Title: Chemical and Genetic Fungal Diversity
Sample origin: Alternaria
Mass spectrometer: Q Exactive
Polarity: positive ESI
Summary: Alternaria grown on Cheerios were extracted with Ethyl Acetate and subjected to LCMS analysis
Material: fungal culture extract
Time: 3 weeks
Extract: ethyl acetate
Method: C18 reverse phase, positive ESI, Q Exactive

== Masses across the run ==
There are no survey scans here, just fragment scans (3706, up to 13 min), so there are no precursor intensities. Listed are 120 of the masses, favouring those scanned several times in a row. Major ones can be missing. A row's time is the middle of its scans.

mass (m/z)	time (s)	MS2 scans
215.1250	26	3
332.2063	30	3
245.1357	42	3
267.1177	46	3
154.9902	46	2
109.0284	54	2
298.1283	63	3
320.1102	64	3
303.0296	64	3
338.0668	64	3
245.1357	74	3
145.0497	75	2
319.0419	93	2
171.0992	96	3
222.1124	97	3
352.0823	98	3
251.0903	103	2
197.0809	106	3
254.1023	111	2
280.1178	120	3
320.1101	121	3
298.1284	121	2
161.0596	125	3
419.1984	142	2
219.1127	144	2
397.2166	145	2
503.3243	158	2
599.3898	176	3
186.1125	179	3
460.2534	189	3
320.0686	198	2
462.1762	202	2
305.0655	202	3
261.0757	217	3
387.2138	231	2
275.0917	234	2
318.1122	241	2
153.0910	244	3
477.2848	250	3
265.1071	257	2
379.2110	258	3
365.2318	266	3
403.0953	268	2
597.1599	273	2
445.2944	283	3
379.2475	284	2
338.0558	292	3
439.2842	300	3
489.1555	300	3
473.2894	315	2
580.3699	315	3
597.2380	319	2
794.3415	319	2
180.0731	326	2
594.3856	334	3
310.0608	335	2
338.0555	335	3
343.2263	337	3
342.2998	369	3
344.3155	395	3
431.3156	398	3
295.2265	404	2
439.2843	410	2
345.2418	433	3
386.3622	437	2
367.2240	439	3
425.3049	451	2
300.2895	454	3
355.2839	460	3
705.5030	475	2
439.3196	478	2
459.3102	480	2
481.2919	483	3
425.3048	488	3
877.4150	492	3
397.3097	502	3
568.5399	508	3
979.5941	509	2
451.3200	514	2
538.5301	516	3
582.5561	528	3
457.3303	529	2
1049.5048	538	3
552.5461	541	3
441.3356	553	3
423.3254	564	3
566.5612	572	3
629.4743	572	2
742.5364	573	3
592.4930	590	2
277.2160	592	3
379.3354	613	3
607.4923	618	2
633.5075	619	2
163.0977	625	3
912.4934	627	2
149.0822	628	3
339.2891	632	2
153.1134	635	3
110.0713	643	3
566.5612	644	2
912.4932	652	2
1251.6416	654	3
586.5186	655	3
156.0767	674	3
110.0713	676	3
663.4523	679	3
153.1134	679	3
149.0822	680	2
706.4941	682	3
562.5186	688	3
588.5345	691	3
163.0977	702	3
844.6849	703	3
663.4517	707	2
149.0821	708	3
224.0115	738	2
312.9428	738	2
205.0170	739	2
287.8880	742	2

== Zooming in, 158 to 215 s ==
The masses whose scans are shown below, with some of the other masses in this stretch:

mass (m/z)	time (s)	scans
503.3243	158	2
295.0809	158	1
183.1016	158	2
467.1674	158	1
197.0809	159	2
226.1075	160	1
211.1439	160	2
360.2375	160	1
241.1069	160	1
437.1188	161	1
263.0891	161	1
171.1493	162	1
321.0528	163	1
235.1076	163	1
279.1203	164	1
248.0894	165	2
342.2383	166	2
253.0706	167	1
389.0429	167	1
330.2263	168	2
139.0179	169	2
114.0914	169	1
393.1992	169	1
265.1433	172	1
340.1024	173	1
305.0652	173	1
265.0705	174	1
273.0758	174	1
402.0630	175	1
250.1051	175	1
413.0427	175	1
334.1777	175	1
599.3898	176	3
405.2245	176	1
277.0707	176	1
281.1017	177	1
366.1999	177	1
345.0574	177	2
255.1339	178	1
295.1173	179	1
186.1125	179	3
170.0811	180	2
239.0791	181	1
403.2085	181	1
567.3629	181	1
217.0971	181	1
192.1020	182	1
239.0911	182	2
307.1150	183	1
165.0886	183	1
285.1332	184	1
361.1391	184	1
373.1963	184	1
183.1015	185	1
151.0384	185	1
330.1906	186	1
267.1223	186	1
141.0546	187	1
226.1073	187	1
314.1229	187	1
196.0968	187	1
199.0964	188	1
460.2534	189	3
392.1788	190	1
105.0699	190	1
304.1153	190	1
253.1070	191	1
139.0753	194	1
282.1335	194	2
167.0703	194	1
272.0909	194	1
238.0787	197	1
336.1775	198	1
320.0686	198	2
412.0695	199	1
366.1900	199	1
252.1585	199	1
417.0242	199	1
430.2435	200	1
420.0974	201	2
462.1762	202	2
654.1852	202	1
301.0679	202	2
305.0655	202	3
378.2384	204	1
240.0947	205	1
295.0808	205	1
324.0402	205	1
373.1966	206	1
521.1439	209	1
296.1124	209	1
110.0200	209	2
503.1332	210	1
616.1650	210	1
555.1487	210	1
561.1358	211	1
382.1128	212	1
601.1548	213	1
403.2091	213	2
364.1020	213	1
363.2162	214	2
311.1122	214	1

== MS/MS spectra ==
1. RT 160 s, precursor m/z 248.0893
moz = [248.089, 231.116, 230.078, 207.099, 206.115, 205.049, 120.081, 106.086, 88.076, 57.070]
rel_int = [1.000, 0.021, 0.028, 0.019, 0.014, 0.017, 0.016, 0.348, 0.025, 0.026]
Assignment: Peaks explained: 230.078 C11H13NNaO3+, 120.081 C8H10N+, 106.086 C4H12NO2+, 88.076 C4H10NO+, 57.070 C4H9+. Likely formula C11H15NO4 ([M+Na]+, ion C11H15NNaO4+). Estimated probability 0.84.

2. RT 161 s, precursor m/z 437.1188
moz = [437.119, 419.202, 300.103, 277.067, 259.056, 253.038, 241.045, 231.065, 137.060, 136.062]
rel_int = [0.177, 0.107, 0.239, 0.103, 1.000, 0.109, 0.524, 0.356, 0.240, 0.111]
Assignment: Fragments with one fitting formula: 136.062 C5H6N5+. Formula: undetermined. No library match.

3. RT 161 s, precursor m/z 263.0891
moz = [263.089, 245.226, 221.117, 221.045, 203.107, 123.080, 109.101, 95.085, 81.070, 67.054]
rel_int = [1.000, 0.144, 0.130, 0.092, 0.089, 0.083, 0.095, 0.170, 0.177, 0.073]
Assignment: Fragments with one fitting formula: 123.080 C8H11O+, 109.101 C8H13+, 95.085 C7H11+, 81.070 C6H9+, 67.054 C5H7+. Formula: undetermined. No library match.

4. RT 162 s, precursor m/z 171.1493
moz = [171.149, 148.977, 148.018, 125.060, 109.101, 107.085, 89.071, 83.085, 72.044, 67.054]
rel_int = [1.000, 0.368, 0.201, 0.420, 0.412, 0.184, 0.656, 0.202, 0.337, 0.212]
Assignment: Peaks explained: 109.101 C8H13+, 89.071 C3H9N2O+, 72.044 C3H6NO+. Best ion formula, uncertain: C9H19N2O+. Estimated probability 0.57.

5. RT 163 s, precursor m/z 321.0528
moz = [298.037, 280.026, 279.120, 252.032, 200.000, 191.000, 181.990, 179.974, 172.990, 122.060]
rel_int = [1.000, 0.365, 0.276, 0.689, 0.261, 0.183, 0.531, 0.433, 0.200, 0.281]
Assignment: Reads as iron adduct ion (FeC13H17N2O4+). Estimated probability 0.72.

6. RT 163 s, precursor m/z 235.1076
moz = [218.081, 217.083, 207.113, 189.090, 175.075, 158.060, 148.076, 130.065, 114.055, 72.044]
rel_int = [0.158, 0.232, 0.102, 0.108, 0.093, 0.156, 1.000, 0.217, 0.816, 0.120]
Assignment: Losses from the precursor: NH3 to 218.081, CO to 207.113. Fragments: 148.076 C9H10NO+, 114.055 C5H8NO2+. Tentatively N-[3-(2-formamidophenyl)-3-oxopropyl]acetamide, CC(=O)NCCC(=O)c1ccccc1NC=O or a related isomer (C12H14N2O3, [M+H]+). Estimated probability 0.51.
Chance of each structure for C12H14N2O3 [M+H]+: N-[3-(2-formamidophenyl)-3-oxopropyl]acetamide, CC(=O)NCCC(=O)c1ccccc1NC=O 0.38; none of these 0.62

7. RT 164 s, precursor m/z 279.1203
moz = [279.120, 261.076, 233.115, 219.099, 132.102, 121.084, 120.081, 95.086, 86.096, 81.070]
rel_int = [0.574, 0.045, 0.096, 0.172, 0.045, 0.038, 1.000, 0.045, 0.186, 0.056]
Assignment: Losses from the precursor: C2H4O2 to 219.099. Fragments with one fitting formula: 120.081 C8H10N+, 86.096 C5H12N+, 81.070 C6H9+. Formula: undetermined. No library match.

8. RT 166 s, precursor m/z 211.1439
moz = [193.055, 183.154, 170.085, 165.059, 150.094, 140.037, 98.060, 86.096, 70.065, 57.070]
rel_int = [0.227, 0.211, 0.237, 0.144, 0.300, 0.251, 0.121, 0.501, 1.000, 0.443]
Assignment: Fragments with one fitting formula: 98.060 C5H8NO+, 86.096 C5H12N+, 70.065 C4H8N+, 57.070 C4H9+. Ranked ion formulas (unconfirmed): C11H19N2O2+, score 0.17. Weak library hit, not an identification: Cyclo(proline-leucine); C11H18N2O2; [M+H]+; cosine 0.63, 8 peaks.

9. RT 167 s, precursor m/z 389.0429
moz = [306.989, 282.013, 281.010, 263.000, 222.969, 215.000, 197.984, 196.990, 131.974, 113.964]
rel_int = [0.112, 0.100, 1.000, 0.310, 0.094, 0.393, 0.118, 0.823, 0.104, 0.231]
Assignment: Reads as iron adduct ion (FeC16H17N2O6+). Estimated probability 0.89.

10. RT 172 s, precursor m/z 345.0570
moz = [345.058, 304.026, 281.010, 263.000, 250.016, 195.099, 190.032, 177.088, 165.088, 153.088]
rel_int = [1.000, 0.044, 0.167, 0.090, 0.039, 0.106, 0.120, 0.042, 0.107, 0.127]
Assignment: Formula: undetermined. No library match.

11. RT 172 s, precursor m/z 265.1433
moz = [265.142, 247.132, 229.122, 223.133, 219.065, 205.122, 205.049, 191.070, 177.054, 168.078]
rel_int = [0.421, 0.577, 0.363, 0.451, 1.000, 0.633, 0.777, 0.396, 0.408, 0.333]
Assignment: Losses from the precursor: H2O to 247.132, 2 H2O to 229.122, C2H2O to 223.133, C2H4O2 to 205.122. Fragment formulas: 247.132 C15H19O3+, 223.133 C13H19O3+, 205.122 C13H17O2+. Likely formula C15H20O4 ([M+H]+, ion C15H21O4+). Estimated probability 0.88.

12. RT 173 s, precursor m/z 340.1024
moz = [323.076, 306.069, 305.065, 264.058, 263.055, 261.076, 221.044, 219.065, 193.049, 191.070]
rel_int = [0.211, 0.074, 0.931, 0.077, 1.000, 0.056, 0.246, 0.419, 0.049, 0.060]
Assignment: Fragments: 305.065 C15H13O7+, 263.055 C13H11O6+, 219.065 C12H11O4+. Likely formula C15H14O8 ([M+NH4]+, ion C15H18NO8+). Estimated probability 0.99.

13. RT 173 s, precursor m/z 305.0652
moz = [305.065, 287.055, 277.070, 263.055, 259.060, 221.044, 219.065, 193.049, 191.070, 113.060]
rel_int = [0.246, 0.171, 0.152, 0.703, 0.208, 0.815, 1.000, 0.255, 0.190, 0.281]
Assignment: Elutes with scan 12, and together they fit one molecule, C15H14O8, as [M+NH4]+ there and [M+H-H2O]+ here. The ion is then C15H13O7+.

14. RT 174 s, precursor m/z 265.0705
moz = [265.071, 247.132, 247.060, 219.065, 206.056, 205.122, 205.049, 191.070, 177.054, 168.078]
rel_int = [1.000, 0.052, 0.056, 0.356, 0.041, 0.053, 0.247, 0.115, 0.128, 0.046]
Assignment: Fragments: 219.065 C12H11O4+, 205.049 C11H9O4+, 177.054 C10H9O3+. Likely formula C13H12O6 ([M+H]+, ion C13H13O6+). Estimated probability 0.96.

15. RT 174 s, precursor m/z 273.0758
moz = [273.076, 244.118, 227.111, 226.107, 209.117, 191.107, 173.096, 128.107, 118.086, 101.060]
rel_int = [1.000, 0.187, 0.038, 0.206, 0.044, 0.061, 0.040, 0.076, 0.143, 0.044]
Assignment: Fragments with one fitting formula: 128.107 C7H14NO+, 118.086 C5H12NO2+, 101.060 C5H9O2+. Formula: undetermined. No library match.

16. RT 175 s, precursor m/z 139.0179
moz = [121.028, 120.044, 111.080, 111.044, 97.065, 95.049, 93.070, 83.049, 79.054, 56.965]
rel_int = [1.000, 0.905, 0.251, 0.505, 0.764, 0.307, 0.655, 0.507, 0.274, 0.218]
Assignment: Formula: undetermined. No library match.

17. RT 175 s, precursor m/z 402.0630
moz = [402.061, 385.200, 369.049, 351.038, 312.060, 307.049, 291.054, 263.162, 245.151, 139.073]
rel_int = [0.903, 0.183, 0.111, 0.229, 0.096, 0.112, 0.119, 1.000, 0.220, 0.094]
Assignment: Formula: undetermined. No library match.

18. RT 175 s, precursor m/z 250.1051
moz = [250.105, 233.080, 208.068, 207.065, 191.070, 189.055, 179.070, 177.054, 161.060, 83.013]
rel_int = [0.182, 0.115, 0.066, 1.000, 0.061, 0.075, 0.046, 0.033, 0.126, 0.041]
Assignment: Best ion formula, uncertain: C11H17NNaO4+. A better scan would help confirm this. Much of the strong signal is not assigned to this ion.

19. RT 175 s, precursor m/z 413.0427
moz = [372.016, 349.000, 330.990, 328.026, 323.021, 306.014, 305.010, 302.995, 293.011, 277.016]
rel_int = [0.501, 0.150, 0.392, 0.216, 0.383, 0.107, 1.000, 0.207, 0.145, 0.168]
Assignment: Reads as iron adduct ion (FeC18H17N2O6+). Estimated probability 0.66.

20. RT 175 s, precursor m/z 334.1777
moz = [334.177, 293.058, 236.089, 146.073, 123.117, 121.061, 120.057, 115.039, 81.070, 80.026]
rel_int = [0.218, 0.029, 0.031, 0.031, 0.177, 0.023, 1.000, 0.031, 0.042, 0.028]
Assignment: Peaks explained: 123.117 C9H15+, 120.057 C5H11ClN+, 81.070 C6H9+. Likely formula C16H28ClNO4 ([M+H]+, ion C16H29ClNO4+). Estimated probability 0.76.
Chance of each structure for C16H28ClNO4 [M+H]+: CC1(C)CC(OC(=O)CCCC(=O)O)CC(C)(C)N1CCCl (in silico) 0.14; none of these 0.86

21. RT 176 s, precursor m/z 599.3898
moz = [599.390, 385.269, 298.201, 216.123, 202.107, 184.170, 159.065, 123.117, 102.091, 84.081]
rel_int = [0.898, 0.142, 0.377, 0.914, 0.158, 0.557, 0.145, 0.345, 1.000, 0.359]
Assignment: Ranked ion formulas (unconfirmed): C31H55N2O9+, score 0.65. Assuming C31H55N2O9+: assigned ions: 298.201 C16H28NO4+, 216.123 C10H18NO4+, 184.170 C11H22NO+, 102.091 C5H12NO+. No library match.

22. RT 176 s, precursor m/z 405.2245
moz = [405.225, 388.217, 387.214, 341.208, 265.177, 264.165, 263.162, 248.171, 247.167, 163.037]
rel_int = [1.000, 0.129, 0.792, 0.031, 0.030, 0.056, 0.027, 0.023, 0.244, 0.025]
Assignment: Assigned product ions: 387.214 C21H32NaO5+, 247.167 C14H24NaO2+. Likely formula C21H34O6 ([M+Na]+, ion C21H34NaO6+). Estimated probability 0.95. Likely class: Prenol lipids.

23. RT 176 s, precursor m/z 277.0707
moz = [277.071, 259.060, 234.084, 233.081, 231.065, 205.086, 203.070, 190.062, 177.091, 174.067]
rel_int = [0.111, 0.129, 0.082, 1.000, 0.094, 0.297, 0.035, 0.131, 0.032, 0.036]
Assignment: Assigned product ions: 233.081 C13H13O4+, 205.086 C12H13O3+. Ion formula C14H13O6+; adduct and structure open. Estimated probability 1.00.

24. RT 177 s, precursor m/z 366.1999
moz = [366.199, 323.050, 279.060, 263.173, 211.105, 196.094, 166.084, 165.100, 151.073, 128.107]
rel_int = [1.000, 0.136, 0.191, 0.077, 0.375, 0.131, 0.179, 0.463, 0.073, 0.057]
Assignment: Peaks explained: 211.105 C8H16N2NaO3+, 196.094 C8H15NNaO3+, 166.084 C7H13NNaO2+, 165.100 C7H14N2NaO+. Likely formula C16H29N3O5 ([M+Na]+, ion C16H29N3NaO5+). Estimated probability 0.96. Likely class: Carboxylic acids and derivatives.
Chance of each structure for C16H29N3O5 [M+Na]+: CC(=O)NCCCCC(NC(=O)C(CC(C)C)NC(C)=O)C(=O)O (in silico) 0.11; CCC(C)C(NC(C)=O)C(=O)NC(CCCCNC(C)=O)C(=O)O (in silico) 0.05; none of these 0.84

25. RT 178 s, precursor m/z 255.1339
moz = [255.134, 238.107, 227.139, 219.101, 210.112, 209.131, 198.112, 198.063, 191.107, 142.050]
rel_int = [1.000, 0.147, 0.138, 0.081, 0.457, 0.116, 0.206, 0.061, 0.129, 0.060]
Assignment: Assigned product ions: 238.107 C12H16NO4+, 210.112 C11H16NO3+, 198.112 C10H16NO3+. Likely formula C12H18N2O4 ([M+H]+, ion C12H19N2O4+). Estimated probability 0.85.

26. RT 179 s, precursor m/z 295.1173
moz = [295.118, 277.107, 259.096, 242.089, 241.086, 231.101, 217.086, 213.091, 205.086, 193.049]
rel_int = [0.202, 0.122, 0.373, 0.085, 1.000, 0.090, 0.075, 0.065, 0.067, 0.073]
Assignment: Fragment formulas: 277.107 C15H17O5+, 259.096 C15H15O4+, 241.086 C15H13O3+, 231.101 C14H15O3+. Likely formula C15H18O6 ([M+H]+, ion C15H19O6+). Estimated probability 0.97.
Chance of each structure for C15H18O6 [M+H]+: COc1cc(O)c2c(c1)C1CC(O)C(O)CC1(C)OC2=O 0.29; Scytalol A, COc1cc(O)c2c(c1)C(O)C1CC(C)(O)OCC1C2=O 0.03; none of these 0.68

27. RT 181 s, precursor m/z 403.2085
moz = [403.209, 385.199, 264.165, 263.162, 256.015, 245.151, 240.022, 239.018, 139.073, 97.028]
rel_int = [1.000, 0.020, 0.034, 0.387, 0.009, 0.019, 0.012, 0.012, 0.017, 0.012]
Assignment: Assigned product ions: 385.199 C21H30NaO5+, 263.162 C14H24NaO3+, 245.151 C14H22NaO2+, 139.073 C6H12NaO2+. Likely formula C21H32O6 ([M+Na]+, ion C21H32NaO6+). Estimated probability 0.96.

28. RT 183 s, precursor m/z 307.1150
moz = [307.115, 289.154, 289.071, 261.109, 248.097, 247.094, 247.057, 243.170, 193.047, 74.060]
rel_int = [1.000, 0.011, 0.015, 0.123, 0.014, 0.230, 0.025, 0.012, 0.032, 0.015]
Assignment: Peaks explained: 261.109 C13H18NaO4+, 247.094 C12H16NaO4+. Likely formula C14H20O6 ([M+Na]+, ion C14H20NaO6+). Estimated probability 0.91.

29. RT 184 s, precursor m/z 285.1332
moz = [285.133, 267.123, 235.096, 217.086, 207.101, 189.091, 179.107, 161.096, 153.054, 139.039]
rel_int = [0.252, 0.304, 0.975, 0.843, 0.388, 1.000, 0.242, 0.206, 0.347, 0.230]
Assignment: Comes out with scan 28, and together they fit one molecule, C14H20O6, as [M+Na]+ there and [M+H]+ here. So this ion is probably C14H21O6+.

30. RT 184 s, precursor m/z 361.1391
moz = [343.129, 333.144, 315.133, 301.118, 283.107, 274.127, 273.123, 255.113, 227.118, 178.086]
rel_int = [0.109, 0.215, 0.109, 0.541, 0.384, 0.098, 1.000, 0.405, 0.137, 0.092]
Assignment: Assigned ions: 333.144 C17H21N2O5+, 301.118 C16H17N2O4+, 283.107 C16H15N2O3+, 273.123 C15H17N2O3+, 255.113 C15H15N2O2+, 227.118 C14H15N2O+. Likely formula C18H20N2O6 ([M+H]+, ion C18H21N2O6+). Estimated probability 0.97.
Chance of each structure for C18H20N2O6 [M+H]+: CC1=C(CCC(=O)O)C(=Cc2[nH]c(C=O)c(C)c2CCC(=O)O)NC1=O (in silico) 0.09; Cc1c(-c2[nH]c(C=O)c(CCC(=O)O)c2C)[nH]c(C=O)c1CCC(=O)O (in silico) 0.03; Cc1c(C=O)[nH]c(-c2[nH]c(C=O)c(C)c2CCC(=O)O)c1CCC(=O)O (in silico) 0.03; none of these 0.85

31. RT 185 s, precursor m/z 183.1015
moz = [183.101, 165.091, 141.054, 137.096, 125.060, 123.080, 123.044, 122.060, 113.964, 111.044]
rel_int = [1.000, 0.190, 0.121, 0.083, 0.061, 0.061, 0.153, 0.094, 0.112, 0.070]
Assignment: Fragments: 165.091 C10H13O2+, 141.054 C7H9O3+, 123.044 C7H7O2+. Ion formula C10H15O3+; adduct and structure open. Estimated probability 1.00.

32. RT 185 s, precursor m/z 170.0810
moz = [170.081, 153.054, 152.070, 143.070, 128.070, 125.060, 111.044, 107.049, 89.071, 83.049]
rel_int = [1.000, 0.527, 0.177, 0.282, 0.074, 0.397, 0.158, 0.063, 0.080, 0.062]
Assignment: Ion formula C8H12NO3+; adduct and structure open. Estimated probability 0.97.

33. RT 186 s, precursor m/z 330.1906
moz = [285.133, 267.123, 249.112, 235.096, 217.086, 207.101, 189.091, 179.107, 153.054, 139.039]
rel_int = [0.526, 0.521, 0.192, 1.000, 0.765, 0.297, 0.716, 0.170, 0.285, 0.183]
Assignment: Assigned ions: 285.133 C14H21O6+, 267.123 C14H19O5+, 235.096 C13H15O4+, 217.086 C13H13O3+. Likely formula C16H24O6 ([M+NH4]+, ion C16H28NO6+). Estimated probability 0.94.

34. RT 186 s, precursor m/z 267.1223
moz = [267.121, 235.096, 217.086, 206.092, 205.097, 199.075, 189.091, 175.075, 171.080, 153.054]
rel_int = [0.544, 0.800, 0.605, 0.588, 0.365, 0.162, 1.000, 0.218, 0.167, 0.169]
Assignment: Assigned ions: 235.096 C13H15O4+, 217.086 C13H13O3+, 189.091 C12H13O2+, 175.075 C11H11O2+, 171.080 C12H11O+, 153.054 C8H9O3+. Ion formula C14H19O5+; adduct and structure open. Estimated probability 1.00.

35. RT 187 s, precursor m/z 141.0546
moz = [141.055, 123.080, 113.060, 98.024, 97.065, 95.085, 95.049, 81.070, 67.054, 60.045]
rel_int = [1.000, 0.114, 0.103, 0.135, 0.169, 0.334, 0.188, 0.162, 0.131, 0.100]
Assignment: Losses from the precursor: CO to 113.060, CO2 to 97.065, CH2O2 to 95.049, C2H2O3 to 67.054. Fragments with one fitting formula: 98.024 C4H4NO2+, 97.065 C6H9O+, 95.049 C6H7O+, 81.070 C6H9+, 67.054 C5H7+. Formula: undetermined. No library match.

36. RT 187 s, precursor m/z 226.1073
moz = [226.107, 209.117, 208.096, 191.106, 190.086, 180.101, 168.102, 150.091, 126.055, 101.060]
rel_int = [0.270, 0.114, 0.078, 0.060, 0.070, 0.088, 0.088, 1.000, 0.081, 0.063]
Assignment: Assigned product ions: 180.101 C10H14NO2+, 168.102 C9H14NO2+, 150.091 C9H12NO+, 126.055 C6H8NO2+. Likely formula C11H15NO4 ([M+H]+, ion C11H16NO4+). Estimated probability 0.80.
Chance of each structure for C11H15NO4 [M+H]+: O=C(O)CCCCn1cccc1C(=O)CO (in silico) 0.15; none of these 0.85

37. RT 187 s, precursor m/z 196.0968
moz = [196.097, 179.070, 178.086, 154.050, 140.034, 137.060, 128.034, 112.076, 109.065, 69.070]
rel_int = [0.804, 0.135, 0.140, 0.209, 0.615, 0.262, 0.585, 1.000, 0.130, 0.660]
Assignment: Peaks explained: 154.050 C7H8NO3+, 140.034 C6H6NO3+, 137.060 C8H9O2+, 128.034 C5H6NO3+, 112.076 C6H10NO+, 69.070 C5H9+. Ion formula C10H14NO3+; adduct and structure open. Estimated probability 0.99.

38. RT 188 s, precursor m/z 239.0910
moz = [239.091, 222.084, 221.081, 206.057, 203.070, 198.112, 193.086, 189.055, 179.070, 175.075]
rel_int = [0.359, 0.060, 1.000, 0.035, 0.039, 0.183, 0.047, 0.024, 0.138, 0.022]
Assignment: Peaks explained: 221.081 C12H13O4+, 193.086 C11H13O3+, 179.070 C10H11O3+. Likely formula C12H14O5 ([M+H]+, ion C12H15O5+). Estimated probability 0.99.

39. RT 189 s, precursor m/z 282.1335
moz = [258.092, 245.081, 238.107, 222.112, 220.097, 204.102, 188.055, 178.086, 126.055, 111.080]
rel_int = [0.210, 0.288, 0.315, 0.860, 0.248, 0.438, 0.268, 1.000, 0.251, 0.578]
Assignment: Assigned product ions: 222.112 C12H16NO3+, 178.086 C10H12NO2+. Likely formula C14H19NO5 ([M+H]+, ion C14H20NO5+). Estimated probability 0.94.

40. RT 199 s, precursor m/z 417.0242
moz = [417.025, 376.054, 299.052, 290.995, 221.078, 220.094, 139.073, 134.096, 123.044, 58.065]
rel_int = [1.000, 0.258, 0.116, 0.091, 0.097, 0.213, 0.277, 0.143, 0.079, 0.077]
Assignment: Fragments with one fitting formula: 134.096 C9H12N+, 123.044 C7H7O2+, 58.065 C3H8N+. Formula: undetermined. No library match.

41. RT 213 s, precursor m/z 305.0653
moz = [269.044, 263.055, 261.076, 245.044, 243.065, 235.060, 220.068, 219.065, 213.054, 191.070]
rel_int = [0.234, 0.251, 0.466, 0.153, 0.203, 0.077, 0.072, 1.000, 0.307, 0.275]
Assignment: Fragment formulas: 269.044 C15H9O5+, 263.055 C13H11O6+, 261.076 C14H13O5+, 219.065 C12H11O4+, 213.054 C13H9O3+, 191.070 C11H11O3+. Ion formula C15H13O7+; adduct and structure open. Estimated probability 1.00.

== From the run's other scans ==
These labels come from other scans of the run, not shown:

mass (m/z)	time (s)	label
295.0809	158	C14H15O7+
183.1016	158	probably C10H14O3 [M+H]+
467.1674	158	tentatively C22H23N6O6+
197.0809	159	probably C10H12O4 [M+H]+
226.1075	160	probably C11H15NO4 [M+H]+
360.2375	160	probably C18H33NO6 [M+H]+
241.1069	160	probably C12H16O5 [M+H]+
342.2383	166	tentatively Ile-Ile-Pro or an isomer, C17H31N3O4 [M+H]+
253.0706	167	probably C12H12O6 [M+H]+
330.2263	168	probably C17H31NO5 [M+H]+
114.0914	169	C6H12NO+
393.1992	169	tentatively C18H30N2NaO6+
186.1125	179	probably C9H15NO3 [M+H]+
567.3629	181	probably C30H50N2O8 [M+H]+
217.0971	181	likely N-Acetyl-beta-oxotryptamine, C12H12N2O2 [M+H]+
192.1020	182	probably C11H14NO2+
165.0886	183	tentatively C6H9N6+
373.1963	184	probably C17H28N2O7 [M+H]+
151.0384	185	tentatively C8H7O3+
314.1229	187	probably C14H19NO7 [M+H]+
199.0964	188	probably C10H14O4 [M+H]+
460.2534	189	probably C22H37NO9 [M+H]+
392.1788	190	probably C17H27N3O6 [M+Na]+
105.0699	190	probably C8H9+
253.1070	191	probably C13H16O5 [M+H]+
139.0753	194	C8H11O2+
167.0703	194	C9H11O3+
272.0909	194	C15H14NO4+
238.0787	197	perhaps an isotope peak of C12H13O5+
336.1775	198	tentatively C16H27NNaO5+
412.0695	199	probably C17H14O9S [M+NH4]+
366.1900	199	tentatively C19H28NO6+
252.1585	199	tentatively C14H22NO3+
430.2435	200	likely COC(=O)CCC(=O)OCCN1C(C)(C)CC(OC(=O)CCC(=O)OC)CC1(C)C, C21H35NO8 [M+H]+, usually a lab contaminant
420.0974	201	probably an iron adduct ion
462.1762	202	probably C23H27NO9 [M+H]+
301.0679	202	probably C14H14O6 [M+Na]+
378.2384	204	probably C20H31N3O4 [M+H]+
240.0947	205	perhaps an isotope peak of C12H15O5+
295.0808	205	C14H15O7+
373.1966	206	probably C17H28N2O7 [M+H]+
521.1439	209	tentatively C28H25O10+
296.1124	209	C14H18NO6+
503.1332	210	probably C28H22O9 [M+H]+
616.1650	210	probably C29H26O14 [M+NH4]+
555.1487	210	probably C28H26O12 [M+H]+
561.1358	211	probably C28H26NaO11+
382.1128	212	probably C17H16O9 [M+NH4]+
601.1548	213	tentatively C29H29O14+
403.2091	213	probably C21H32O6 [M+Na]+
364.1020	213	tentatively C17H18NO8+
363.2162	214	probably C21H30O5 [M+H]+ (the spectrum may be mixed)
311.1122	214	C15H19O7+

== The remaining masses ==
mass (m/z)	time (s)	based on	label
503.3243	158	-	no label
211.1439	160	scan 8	no label
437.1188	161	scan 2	no label
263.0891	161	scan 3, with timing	probably [M+Na]+ of the molecule that gives 241.1069 (C12H16O5)
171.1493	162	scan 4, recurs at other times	tentatively C9H19N2O+ (perhaps background, or a peak's tail)
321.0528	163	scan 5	probably an iron adduct ion
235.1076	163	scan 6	tentatively N-[3-(2-formamidophenyl)-3-oxopropyl]acetamide or an isomer, C12H14N2O3 [M+H]+
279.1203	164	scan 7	no label
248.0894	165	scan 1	probably C11H15NO4 [M+Na]+
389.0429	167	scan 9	probably an iron adduct ion
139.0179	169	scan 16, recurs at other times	no label (perhaps background, or a peak's tail)
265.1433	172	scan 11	probably C15H20O4 [M+H]+
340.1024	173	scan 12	probably C15H14O8 [M+NH4]+
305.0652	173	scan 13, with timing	probably [M+H-H2O]+ of the molecule that gives 340.1024 (C15H14O8)
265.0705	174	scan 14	probably C13H12O6 [M+H]+
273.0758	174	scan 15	no label
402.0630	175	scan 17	no label
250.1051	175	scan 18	tentatively C11H17NNaO4+ (the spectrum may be mixed)
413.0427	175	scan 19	probably an iron adduct ion
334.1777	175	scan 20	probably C16H28ClNO4 [M+H]+
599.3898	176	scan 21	no label
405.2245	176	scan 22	probably C21H34O6 [M+Na]+
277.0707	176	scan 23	C14H13O6+
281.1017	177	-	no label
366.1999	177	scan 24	probably C16H29N3O5 [M+Na]+
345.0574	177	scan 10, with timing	probably [M+Na]+ of the molecule that gives 340.1024 (C15H14O8)
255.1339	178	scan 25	probably C12H18N2O4 [M+H]+
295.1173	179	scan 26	probably C15H18O6 [M+H]+
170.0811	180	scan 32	C8H12NO3+
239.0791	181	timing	probably [M+Na]+ of the molecule that gives 217.0971 (likely N-Acetyl-beta-oxotryptamine)
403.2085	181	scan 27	probably C21H32O6 [M+Na]+
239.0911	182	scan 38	probably C12H14O5 [M+H]+
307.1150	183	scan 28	probably C14H20O6 [M+Na]+
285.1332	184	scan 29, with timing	probably [M+H]+ of the molecule that gives 307.1150 (C14H20O6)
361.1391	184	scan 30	probably C18H20N2O6 [M+H]+
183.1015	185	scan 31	C10H15O3+
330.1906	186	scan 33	probably C16H24O6 [M+NH4]+
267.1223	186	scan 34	C14H19O5+
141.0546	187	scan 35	no label
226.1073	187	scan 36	probably C11H15NO4 [M+H]+
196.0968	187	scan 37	C10H14NO3+
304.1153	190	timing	probably [M+Na]+ of the molecule that gives 282.1335 (C14H19NO5)
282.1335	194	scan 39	probably C14H19NO5 [M+H]+
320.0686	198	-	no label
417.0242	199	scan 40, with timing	probably [M+Na]+ of the molecule that gives 412.0695 (C17H14O9S)
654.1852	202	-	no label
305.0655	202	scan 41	C15H13O7+
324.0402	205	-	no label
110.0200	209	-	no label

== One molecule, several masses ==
- At 160 s, 2 masses probably come from one molecule, C12H16O5: 241.1069 [M+H]+ and 263.0891 [M+Na]+.
- At 173 s, 3 masses probably come from one molecule, C15H14O8: 340.1024 [M+NH4]+, 345.0574 [M+Na]+ and 305.0652 [M+H-H2O]+.
- At 181 s, 2 masses probably come from one molecule, likely N-Acetyl-beta-oxotryptamine (C12H12N2O2): 217.0971 [M+H]+ and 239.0791 [M+Na]+.
- At 183 s, 2 masses probably come from one molecule, C14H20O6: 307.1150 [M+Na]+ and 285.1332 [M+H]+.
- At 194 s, 2 masses probably come from one molecule, C14H19NO5: 282.1335 [M+H]+ and 304.1153 [M+Na]+.
- At 199 s, 2 masses probably come from one molecule, C17H14O9S: 412.0695 [M+NH4]+ and 417.0242 [M+Na]+.